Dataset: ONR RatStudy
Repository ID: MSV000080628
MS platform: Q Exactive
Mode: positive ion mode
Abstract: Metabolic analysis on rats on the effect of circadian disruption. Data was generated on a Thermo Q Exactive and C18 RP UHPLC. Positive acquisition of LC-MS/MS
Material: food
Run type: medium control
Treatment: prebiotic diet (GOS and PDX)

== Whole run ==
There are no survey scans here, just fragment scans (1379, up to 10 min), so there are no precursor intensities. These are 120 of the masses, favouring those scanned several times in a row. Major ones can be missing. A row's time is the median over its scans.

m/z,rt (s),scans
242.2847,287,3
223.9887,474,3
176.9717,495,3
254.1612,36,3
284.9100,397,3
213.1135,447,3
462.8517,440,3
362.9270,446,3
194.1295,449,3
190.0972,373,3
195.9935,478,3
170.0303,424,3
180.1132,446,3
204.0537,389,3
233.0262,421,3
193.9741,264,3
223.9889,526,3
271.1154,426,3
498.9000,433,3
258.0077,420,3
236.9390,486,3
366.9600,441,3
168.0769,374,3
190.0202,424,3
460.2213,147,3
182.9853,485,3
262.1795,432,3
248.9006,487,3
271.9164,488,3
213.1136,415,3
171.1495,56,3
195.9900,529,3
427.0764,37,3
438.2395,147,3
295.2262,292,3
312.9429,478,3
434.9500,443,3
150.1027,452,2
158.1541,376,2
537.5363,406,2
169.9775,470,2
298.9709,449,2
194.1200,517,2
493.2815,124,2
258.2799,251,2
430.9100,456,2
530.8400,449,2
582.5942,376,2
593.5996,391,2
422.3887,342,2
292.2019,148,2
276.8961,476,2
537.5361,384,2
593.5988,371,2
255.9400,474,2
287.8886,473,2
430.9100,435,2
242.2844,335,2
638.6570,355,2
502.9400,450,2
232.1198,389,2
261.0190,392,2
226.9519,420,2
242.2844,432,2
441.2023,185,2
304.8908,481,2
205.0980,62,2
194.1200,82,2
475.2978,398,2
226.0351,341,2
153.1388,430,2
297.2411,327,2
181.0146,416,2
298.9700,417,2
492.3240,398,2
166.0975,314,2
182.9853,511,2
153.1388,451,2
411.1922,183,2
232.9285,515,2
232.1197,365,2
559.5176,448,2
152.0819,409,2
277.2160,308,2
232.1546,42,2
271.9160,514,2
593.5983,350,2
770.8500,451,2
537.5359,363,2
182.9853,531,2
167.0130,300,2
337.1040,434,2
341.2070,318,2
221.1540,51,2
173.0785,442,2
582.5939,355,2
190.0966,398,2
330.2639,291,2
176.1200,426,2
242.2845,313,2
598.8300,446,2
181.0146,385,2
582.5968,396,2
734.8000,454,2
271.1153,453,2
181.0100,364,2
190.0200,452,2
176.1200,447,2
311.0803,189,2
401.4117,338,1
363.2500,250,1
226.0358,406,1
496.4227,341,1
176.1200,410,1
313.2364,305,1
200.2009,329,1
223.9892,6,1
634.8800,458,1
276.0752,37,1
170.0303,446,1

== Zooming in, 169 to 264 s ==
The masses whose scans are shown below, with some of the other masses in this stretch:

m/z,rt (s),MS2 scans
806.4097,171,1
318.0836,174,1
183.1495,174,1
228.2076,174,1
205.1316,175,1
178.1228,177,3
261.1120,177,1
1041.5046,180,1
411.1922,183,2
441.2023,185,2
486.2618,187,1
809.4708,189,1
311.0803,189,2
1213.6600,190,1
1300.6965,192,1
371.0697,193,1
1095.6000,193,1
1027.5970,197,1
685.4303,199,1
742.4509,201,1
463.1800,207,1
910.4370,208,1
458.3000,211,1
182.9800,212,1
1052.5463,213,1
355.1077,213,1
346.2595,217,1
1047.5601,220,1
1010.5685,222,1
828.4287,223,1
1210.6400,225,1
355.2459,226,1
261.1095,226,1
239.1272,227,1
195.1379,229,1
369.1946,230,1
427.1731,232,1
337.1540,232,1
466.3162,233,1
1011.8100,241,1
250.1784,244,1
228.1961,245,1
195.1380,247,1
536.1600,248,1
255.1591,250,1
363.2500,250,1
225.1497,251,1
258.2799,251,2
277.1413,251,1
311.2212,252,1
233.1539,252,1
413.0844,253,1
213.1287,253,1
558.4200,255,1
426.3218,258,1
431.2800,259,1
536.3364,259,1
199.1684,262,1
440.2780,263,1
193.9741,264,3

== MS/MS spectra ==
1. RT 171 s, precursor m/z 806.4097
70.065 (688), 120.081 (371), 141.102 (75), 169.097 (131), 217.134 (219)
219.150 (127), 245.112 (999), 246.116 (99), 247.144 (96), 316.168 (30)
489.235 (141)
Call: [M+H]+ of C41H55N7O10; probably CC(NC(=O)C(NC(=O)C(N)Cc1ccccc1)C(C)C)C(=O)N1CCCC1C(=O)NC(Cc1ccccc1)C(=O)N1CCCC1C(=O)NC(CCC(=O)O)C(=O)O or a near isomer. Confidence 0.74. Class: Carboxylic acids and derivatives.
Peak assignments:
489.235 C24H33N4O7+
247.144 C14H19N2O2+
219.150 C13H19N2O+
217.134 C13H17N2O+
169.097 C8H13N2O2+
141.102 C7H13N2O+
120.081 C8H10N+
70.065 C4H8N+

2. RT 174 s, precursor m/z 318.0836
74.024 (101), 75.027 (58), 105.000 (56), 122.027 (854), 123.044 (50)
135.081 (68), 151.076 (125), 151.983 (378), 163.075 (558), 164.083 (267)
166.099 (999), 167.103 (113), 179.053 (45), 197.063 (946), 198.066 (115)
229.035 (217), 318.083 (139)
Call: Candidate ion formulas, none certain: C13H20NO4S2+ 0.70. If right, neutral C13H19NO4S2, [M+H]+. Under C13H20NO4S2+: peaks explained: 229.035 C10H13O2S2+, 197.063 C10H13O2S+, 179.053 C10H11OS+, 163.075 C10H11O2+, 151.983 C3H6NO2S2+, 151.076 C9H11O2+, 135.081 C9H11O+, 123.044 C7H7O2+, 122.027 C3H8NO2S+, 105.000 C3H5O2S+, 75.027 C3H7S+, 74.024 C2H4NO2+.

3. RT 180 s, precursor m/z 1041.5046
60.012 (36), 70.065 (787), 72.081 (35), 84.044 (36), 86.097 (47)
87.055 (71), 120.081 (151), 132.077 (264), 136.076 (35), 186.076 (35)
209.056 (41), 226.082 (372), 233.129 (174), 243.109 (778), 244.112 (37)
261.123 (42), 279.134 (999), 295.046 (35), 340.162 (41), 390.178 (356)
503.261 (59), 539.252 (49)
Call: Small ions: 120.081 C8H10N+, 87.055 C3H7N2O+, 70.065 C4H8N+. Possible markers: 120.081 (phenylalanine immonium), 70.065 (proline immonium).

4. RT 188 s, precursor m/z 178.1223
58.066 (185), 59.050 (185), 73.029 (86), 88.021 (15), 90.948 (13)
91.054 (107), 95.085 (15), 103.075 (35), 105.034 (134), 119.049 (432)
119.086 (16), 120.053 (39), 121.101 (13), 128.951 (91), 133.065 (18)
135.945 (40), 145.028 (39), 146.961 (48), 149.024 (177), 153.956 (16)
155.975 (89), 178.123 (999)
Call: Tentatively trimethyl(phenacyl)azanium, C[N+](C)(C)CC(=O)c1ccccc1 (C11H16NO, [M]+). Confidence 0.61.
Peak assignments:
178.123 C11H16NO+ precursor
133.065 C9H9O+
119.049 C8H7O+
105.034 C7H5O+
91.054 C7H7+
59.050 C3H7O+
58.066 C3H8N+
Ranked candidates for C11H16NO [M]+:
trimethyl(phenacyl)azanium, C[N+](C)(C)CC(=O)c1ccccc1: 0.61
other: 0.39

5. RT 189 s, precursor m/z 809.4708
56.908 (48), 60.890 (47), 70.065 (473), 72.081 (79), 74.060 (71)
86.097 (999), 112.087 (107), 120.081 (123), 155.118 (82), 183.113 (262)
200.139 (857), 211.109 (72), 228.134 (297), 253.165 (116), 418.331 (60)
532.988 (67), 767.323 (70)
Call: Small ions: 155.118 C8H15N2O+, 120.081 C8H10N+, 86.097 C5H12N+, 74.060 C3H8NO+, 72.081 C4H10N+, 70.065 C4H8N+. Possible markers: 86.097 (leucine or isoleucine immonium), 70.065 (proline immonium).

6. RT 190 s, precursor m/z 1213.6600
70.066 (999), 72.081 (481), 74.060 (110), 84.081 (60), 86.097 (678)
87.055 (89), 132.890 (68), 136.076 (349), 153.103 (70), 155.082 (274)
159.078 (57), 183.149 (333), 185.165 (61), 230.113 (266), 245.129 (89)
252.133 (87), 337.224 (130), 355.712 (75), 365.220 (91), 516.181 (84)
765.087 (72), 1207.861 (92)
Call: Small ions: 155.082 C7H11N2O2+, 153.103 C8H13N2O+, 87.055 C3H7N2O+, 86.097 C5H12N+, 84.081 C5H10N+, 74.060 C3H8NO+, 72.081 C4H10N+, 70.066 C4H8N+. Possible markers: 86.097 (leucine or isoleucine immonium), 70.066 (proline immonium).

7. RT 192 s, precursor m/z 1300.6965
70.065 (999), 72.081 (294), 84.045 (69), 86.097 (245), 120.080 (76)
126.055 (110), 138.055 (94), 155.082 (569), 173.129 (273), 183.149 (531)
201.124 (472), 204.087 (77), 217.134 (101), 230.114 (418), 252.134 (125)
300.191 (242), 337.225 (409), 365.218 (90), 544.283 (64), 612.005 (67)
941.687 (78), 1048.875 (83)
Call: Best ion formula, uncertain: C64H94N13O16+. Confidence 0.59.
Peak assignments:
337.225 C17H29N4O3+
300.191 C14H26N3O4+
252.134 C12H18N3O3+
217.134 C13H17N2O+
204.087 C8H14NO5+
201.124 C9H17N2O3+
183.149 C10H19N2O+
173.129 C8H17N2O2+
155.082 C7H11N2O2+
138.055 C7H8NO2+
126.055 C6H8NO2+
120.080 C8H10N+
86.097 C5H12N+
84.045 C4H6NO+
72.081 C4H10N+
70.065 C4H8N+

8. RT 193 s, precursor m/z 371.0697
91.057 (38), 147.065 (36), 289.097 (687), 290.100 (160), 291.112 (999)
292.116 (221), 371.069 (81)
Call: Mass differences fit SO3 to 291.112. Candidate ion formulas, none certain: C18H15N2O5S+ 0.51. If right, neutral C18H14N2O5S, [M+H]+. Under C18H15N2O5S+: peaks explained: 291.112 C18H15N2O2+, 289.097 C18H13N2O2+.

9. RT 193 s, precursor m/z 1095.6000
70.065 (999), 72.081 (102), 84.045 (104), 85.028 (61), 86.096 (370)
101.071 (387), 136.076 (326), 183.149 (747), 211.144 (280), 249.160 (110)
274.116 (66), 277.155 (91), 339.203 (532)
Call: Small ions: 101.071 C4H9N2O+, 86.096 C5H12N+, 85.028 C4H5O2+, 84.045 C4H6NO+, 72.081 C4H10N+, 70.065 C4H8N+. Possible markers: 86.096 (leucine or isoleucine immonium), 70.065 (proline immonium).

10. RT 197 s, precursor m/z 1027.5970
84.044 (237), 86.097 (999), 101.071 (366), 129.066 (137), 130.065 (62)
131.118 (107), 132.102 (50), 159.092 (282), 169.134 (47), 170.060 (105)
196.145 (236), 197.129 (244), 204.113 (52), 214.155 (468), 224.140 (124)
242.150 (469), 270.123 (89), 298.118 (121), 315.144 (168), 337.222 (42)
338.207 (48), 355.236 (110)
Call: Small ions: 159.092 C10H11N2+, 130.065 C9H8N+, 129.066 C5H9N2O2+, 101.071 C4H9N2O+, 86.097 C5H12N+, 84.044 C4H6NO+. Possible markers: 159.092 (tryptophan immonium), 86.097 (leucine or isoleucine immonium), 84.044 (glutamate or glutamine fragment).

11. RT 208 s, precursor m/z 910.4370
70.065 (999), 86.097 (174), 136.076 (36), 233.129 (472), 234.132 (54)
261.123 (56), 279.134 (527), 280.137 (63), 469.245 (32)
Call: Best ion formula, uncertain: C48H60N7O11+. Another ion of the same compound would help confirm this. Confidence 0.67.
Peak assignments:
279.134 C14H19N2O4+
261.123 C14H17N2O3+
233.129 C13H17N2O2+
86.097 C5H12N+
70.065 C4H8N+

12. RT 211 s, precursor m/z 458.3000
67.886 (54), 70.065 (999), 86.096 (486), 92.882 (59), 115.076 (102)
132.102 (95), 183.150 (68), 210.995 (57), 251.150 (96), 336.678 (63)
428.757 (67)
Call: Small ions: 132.102 C6H14NO2+, 115.076 C6H11O2+, 86.096 C5H12N+, 70.065 C4H8N+. Possible markers: 86.096 (leucine or isoleucine immonium), 70.065 (proline immonium).

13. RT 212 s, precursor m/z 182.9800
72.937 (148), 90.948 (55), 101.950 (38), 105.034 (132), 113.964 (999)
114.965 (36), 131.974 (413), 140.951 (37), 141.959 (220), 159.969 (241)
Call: Reads as inorganic or metal-containing ion. Confidence 0.80.

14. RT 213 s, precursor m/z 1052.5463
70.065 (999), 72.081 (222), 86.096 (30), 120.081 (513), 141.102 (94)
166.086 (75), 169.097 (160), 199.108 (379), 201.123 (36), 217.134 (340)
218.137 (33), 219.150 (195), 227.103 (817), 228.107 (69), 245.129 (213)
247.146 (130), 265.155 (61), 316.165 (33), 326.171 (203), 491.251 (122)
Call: [M+H]+ of C55H73N9O12; a weak lead is CC(NC(=O)C(NC(=O)C(N)Cc1ccccc1)C(C)C)C(=O)N1CCCC1C(=O)NC(Cc1ccccc1)C(=O)N1CCCC1C(=O)NC(CCC(=O)O)C(=O)NC(C(=O)NC(Cc1ccccc1)C(=O)O)C(C)C or something close to it. Confidence 0.64. Class: Carboxylic acids and derivatives.
Peak assignments:
326.171 C15H24N3O5+
265.155 C14H21N2O3+
247.146 C14H19N2O2+
245.129 C14H17N2O2+
227.103 C10H15N2O4+
219.150 C13H19N2O+
217.134 C13H17N2O+
199.108 C9H15N2O3+
169.097 C8H13N2O2+
166.086 C9H12NO2+
141.102 C7H13N2O+
120.081 C8H10N+
72.081 C4H10N+
70.065 C4H8N+

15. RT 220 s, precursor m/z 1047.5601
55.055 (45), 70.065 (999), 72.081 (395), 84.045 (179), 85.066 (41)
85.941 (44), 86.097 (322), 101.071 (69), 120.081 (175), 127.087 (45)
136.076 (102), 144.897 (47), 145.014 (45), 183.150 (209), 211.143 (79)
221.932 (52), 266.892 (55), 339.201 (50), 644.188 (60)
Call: Ion C49H79N10O13S+, likely [M+H]+ of C49H78N10O13S; structure open. A better scan would help confirm this. Confidence 0.79.
Peak assignments:
211.143 C11H19N2O2+
183.150 C10H19N2O+
136.076 C8H10NO+
127.087 C6H11N2O+
120.081 C8H10N+
101.071 C4H9N2O+
86.097 C5H12N+
85.066 C5H9O+
84.045 C4H6NO+
72.081 C4H10N+
70.065 C4H8N+
55.055 C4H7+

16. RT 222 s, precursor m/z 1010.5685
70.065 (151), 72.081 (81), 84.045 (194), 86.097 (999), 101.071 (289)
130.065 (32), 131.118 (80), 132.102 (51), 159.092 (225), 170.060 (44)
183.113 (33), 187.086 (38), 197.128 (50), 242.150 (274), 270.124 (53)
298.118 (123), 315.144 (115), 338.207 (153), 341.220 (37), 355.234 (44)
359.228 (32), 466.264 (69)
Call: Best ion formula, uncertain: C49H76N11O12+. Confidence 0.77.
Peak assignments:
298.118 C16H16N3O3+
270.124 C15H16N3O2+
242.150 C11H20N3O3+
197.128 C10H17N2O2+
170.060 C11H8NO+
159.092 C10H11N2+
132.102 C6H14NO2+
131.118 C6H15N2O+
101.071 C4H9N2O+
86.097 C5H12N+
84.045 C4H6NO+
72.081 C4H10N+
70.065 C4H8N+

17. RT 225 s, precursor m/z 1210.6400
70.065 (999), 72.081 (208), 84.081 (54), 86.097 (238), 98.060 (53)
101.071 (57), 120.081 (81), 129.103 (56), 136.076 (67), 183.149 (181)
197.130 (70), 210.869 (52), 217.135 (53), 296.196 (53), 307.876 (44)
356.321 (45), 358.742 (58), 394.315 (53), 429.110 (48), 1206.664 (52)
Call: Small ions: 136.076 C8H10NO+, 129.103 C6H13N2O+, 120.081 C8H10N+, 101.071 C4H9N2O+, 86.097 C5H12N+, 84.081 C5H10N+, 72.081 C4H10N+, 70.065 C4H8N+. Possible markers: 86.097 (leucine or isoleucine immonium), 70.065 (proline immonium).

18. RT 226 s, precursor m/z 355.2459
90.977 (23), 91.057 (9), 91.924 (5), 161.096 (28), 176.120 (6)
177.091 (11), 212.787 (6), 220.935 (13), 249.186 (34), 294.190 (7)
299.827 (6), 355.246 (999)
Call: The ion is C18H36NaO5+. Another ion of the same compound would help confirm this.

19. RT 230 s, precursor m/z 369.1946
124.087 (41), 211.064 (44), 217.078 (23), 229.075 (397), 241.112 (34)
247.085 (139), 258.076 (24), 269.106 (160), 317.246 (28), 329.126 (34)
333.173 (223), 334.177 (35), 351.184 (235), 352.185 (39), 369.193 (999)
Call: Mass differences fit H2O to 351.184, 2 H2O to 333.173. Small ions: 124.087 C6H10N3+.

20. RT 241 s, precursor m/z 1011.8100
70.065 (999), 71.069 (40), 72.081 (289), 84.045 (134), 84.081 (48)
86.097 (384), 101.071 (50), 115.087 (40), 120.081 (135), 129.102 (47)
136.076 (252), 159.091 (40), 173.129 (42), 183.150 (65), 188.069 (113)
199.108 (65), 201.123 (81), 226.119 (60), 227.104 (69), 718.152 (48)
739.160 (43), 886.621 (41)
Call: Small ions: 120.081 C8H10N+, 86.097 C5H12N+, 84.045 C4H6NO+, 72.081 C4H10N+, 70.065 C4H8N+. Possible markers: 86.097 (leucine or isoleucine immonium), 70.065 (proline immonium).

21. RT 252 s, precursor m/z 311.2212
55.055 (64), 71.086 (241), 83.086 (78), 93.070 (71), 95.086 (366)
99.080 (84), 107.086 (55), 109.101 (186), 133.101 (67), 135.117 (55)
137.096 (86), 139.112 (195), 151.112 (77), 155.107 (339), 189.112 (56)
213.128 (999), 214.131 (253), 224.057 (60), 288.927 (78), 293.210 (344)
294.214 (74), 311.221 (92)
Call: Best ion formula, uncertain: C18H31O4+. A better scan would help confirm this. Confidence 0.68.
Peak assignments:
311.221 C18H31O4+ precursor
293.210 C18H29O3+
213.128 C15H17O+
189.112 C9H17O4+
155.107 C9H15O2+
151.112 C10H15O+
139.112 C9H15O+
137.096 C9H13O+
135.117 C10H15+
133.101 C10H13+
109.101 C8H13+
107.086 C8H11+
99.080 C6H11O+
95.086 C7H11+
93.070 C7H9+
83.086 C6H11+
71.086 C5H11+
55.055 C4H7+

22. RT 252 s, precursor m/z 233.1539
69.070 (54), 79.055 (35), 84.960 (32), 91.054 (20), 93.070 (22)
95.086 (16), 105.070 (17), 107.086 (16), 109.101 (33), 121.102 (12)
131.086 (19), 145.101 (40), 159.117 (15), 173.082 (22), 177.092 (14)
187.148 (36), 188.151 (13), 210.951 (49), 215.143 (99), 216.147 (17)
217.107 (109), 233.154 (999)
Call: The ion is C15H21O2+. Confidence 0.98.
Peak assignments:
233.154 C15H21O2+ precursor
215.143 C15H19O+
187.148 C14H19+
177.092 C11H13O2+
159.117 C12H15+
145.101 C11H13+
131.086 C10H11+
121.102 C9H13+
109.101 C8H13+
107.086 C8H11+
105.070 C8H9+
95.086 C7H11+
93.070 C7H9+
91.054 C7H7+
79.055 C6H7+
69.070 C5H9+

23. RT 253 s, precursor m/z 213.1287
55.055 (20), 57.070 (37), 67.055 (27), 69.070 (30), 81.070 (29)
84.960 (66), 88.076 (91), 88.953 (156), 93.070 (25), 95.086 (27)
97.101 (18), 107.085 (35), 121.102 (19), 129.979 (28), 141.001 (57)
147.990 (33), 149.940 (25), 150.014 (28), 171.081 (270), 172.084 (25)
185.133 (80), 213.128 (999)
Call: Mass differences fit CO to 185.133, C3H6 to 171.081. Small ions: 121.102 C9H13+, 107.085 C8H11+, 95.086 C7H11+, 93.070 C7H9+, 81.070 C6H9+, 69.070 C5H9+, 67.055 C5H7+, 55.055 C4H7+.

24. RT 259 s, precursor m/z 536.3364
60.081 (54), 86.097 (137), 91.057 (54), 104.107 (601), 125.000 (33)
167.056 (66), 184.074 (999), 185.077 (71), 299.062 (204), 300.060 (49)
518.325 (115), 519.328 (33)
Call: Tentatively the lipid LPC 18:2;O (C26H50NO8P, [M+H]+). Confidence 0.93.
Peak assignments:
518.325 C26H49NO7P+
184.074 C5H15NO4P+
104.107 C5H14NO+
86.097 C5H12N+
60.081 C3H10N+

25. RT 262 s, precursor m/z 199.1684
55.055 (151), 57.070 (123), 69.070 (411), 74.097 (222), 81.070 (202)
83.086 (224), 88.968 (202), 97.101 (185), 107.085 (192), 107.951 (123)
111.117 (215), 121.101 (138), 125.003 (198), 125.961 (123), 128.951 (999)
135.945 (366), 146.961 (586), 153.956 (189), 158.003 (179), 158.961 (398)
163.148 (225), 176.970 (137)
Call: Ion C12H23O2+, likely [M+H]+ of C12H22O2; structure open. Much of the strong signal is not assigned to this ion.

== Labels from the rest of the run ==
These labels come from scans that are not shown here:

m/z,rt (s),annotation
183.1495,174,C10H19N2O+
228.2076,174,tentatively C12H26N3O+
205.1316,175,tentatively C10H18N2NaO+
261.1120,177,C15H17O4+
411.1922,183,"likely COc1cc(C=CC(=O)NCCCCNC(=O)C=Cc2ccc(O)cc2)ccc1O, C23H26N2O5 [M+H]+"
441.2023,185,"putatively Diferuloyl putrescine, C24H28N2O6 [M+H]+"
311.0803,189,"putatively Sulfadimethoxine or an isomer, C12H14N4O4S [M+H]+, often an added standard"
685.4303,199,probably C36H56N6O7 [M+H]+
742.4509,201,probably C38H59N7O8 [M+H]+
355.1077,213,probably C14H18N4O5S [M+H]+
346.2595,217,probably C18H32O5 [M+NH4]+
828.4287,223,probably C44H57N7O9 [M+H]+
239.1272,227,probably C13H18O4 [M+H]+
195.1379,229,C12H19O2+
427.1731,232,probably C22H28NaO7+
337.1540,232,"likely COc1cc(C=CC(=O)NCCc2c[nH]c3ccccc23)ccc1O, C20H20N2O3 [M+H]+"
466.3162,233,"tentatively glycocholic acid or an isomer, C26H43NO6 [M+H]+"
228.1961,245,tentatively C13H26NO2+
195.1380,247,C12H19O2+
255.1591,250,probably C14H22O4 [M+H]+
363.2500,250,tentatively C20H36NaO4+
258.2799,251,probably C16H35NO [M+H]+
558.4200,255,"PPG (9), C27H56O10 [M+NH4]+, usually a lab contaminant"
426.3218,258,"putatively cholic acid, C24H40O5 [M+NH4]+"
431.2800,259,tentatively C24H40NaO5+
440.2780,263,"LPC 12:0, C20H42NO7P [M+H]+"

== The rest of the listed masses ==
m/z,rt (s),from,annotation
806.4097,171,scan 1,"likely CC(NC(=O)C(NC(=O)C(N)Cc1ccccc1)C(C)C)C(=O)N1CCCC1C(=O)NC(Cc1ccccc1)C(=O)N1CCCC1C(=O)NC(CCC(=O)O)C(=O)O or an isomer, C41H55N7O10 [M+H]+"
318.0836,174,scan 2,unlabelled
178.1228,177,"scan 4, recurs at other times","tentatively trimethyl(phenacyl)azanium, C11H16NO [M]+ (perhaps background, or a peak's tail)"
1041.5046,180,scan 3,unlabelled
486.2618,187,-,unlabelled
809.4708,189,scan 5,unlabelled
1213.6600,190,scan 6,unlabelled
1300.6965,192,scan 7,tentatively C64H94N13O16+
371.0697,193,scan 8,unlabelled
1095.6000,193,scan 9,unlabelled
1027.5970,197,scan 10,unlabelled
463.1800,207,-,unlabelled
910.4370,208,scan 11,tentatively C48H60N7O11+
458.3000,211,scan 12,unlabelled
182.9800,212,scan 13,probably an inorganic or metal-containing ion
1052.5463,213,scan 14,"tentatively CC(NC(=O)C(NC(=O)C(N)Cc1ccccc1)C(C)C)C(=O)N1CCCC1C(=O)NC(Cc1ccccc1)C(=O)N1CCCC1C(=O)NC(CCC(=O)O)C(=O)NC(C(=O)NC(Cc1ccccc1)C(=O)O)C(C)C or an isomer, C55H73N9O12 [M+H]+"
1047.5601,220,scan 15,probably C49H78N10O13S [M+H]+
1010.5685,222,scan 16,tentatively C49H76N11O12+
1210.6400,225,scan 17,unlabelled
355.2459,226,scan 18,probably C18H36NaO5+
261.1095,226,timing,probably [M+Na]+ of the molecule that gives 239.1272 (C13H18O4)
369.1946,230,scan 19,unlabelled
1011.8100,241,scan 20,unlabelled
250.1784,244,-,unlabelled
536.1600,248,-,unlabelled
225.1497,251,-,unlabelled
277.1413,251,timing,probably [M+Na]+ of the molecule that gives 255.1591 (C14H22O4)
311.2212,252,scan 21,tentatively C18H31O4+
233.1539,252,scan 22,C15H21O2+
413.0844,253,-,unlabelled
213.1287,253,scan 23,unlabelled
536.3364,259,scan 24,"tentatively LPC 18:2;O, C26H50NO8P [M+H]+"
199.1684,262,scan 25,probably C12H22O2 [M+H]+ (the spectrum may be mixed)
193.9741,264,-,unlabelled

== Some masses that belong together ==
- At 227 s, 2 masses probably come from one molecule, C13H18O4: 239.1272 [M+H]+ and 261.1095 [M+Na]+.
- At 250 s, 2 masses probably come from one molecule, C14H22O4: 255.1591 [M+H]+ and 277.1413 [M+Na]+.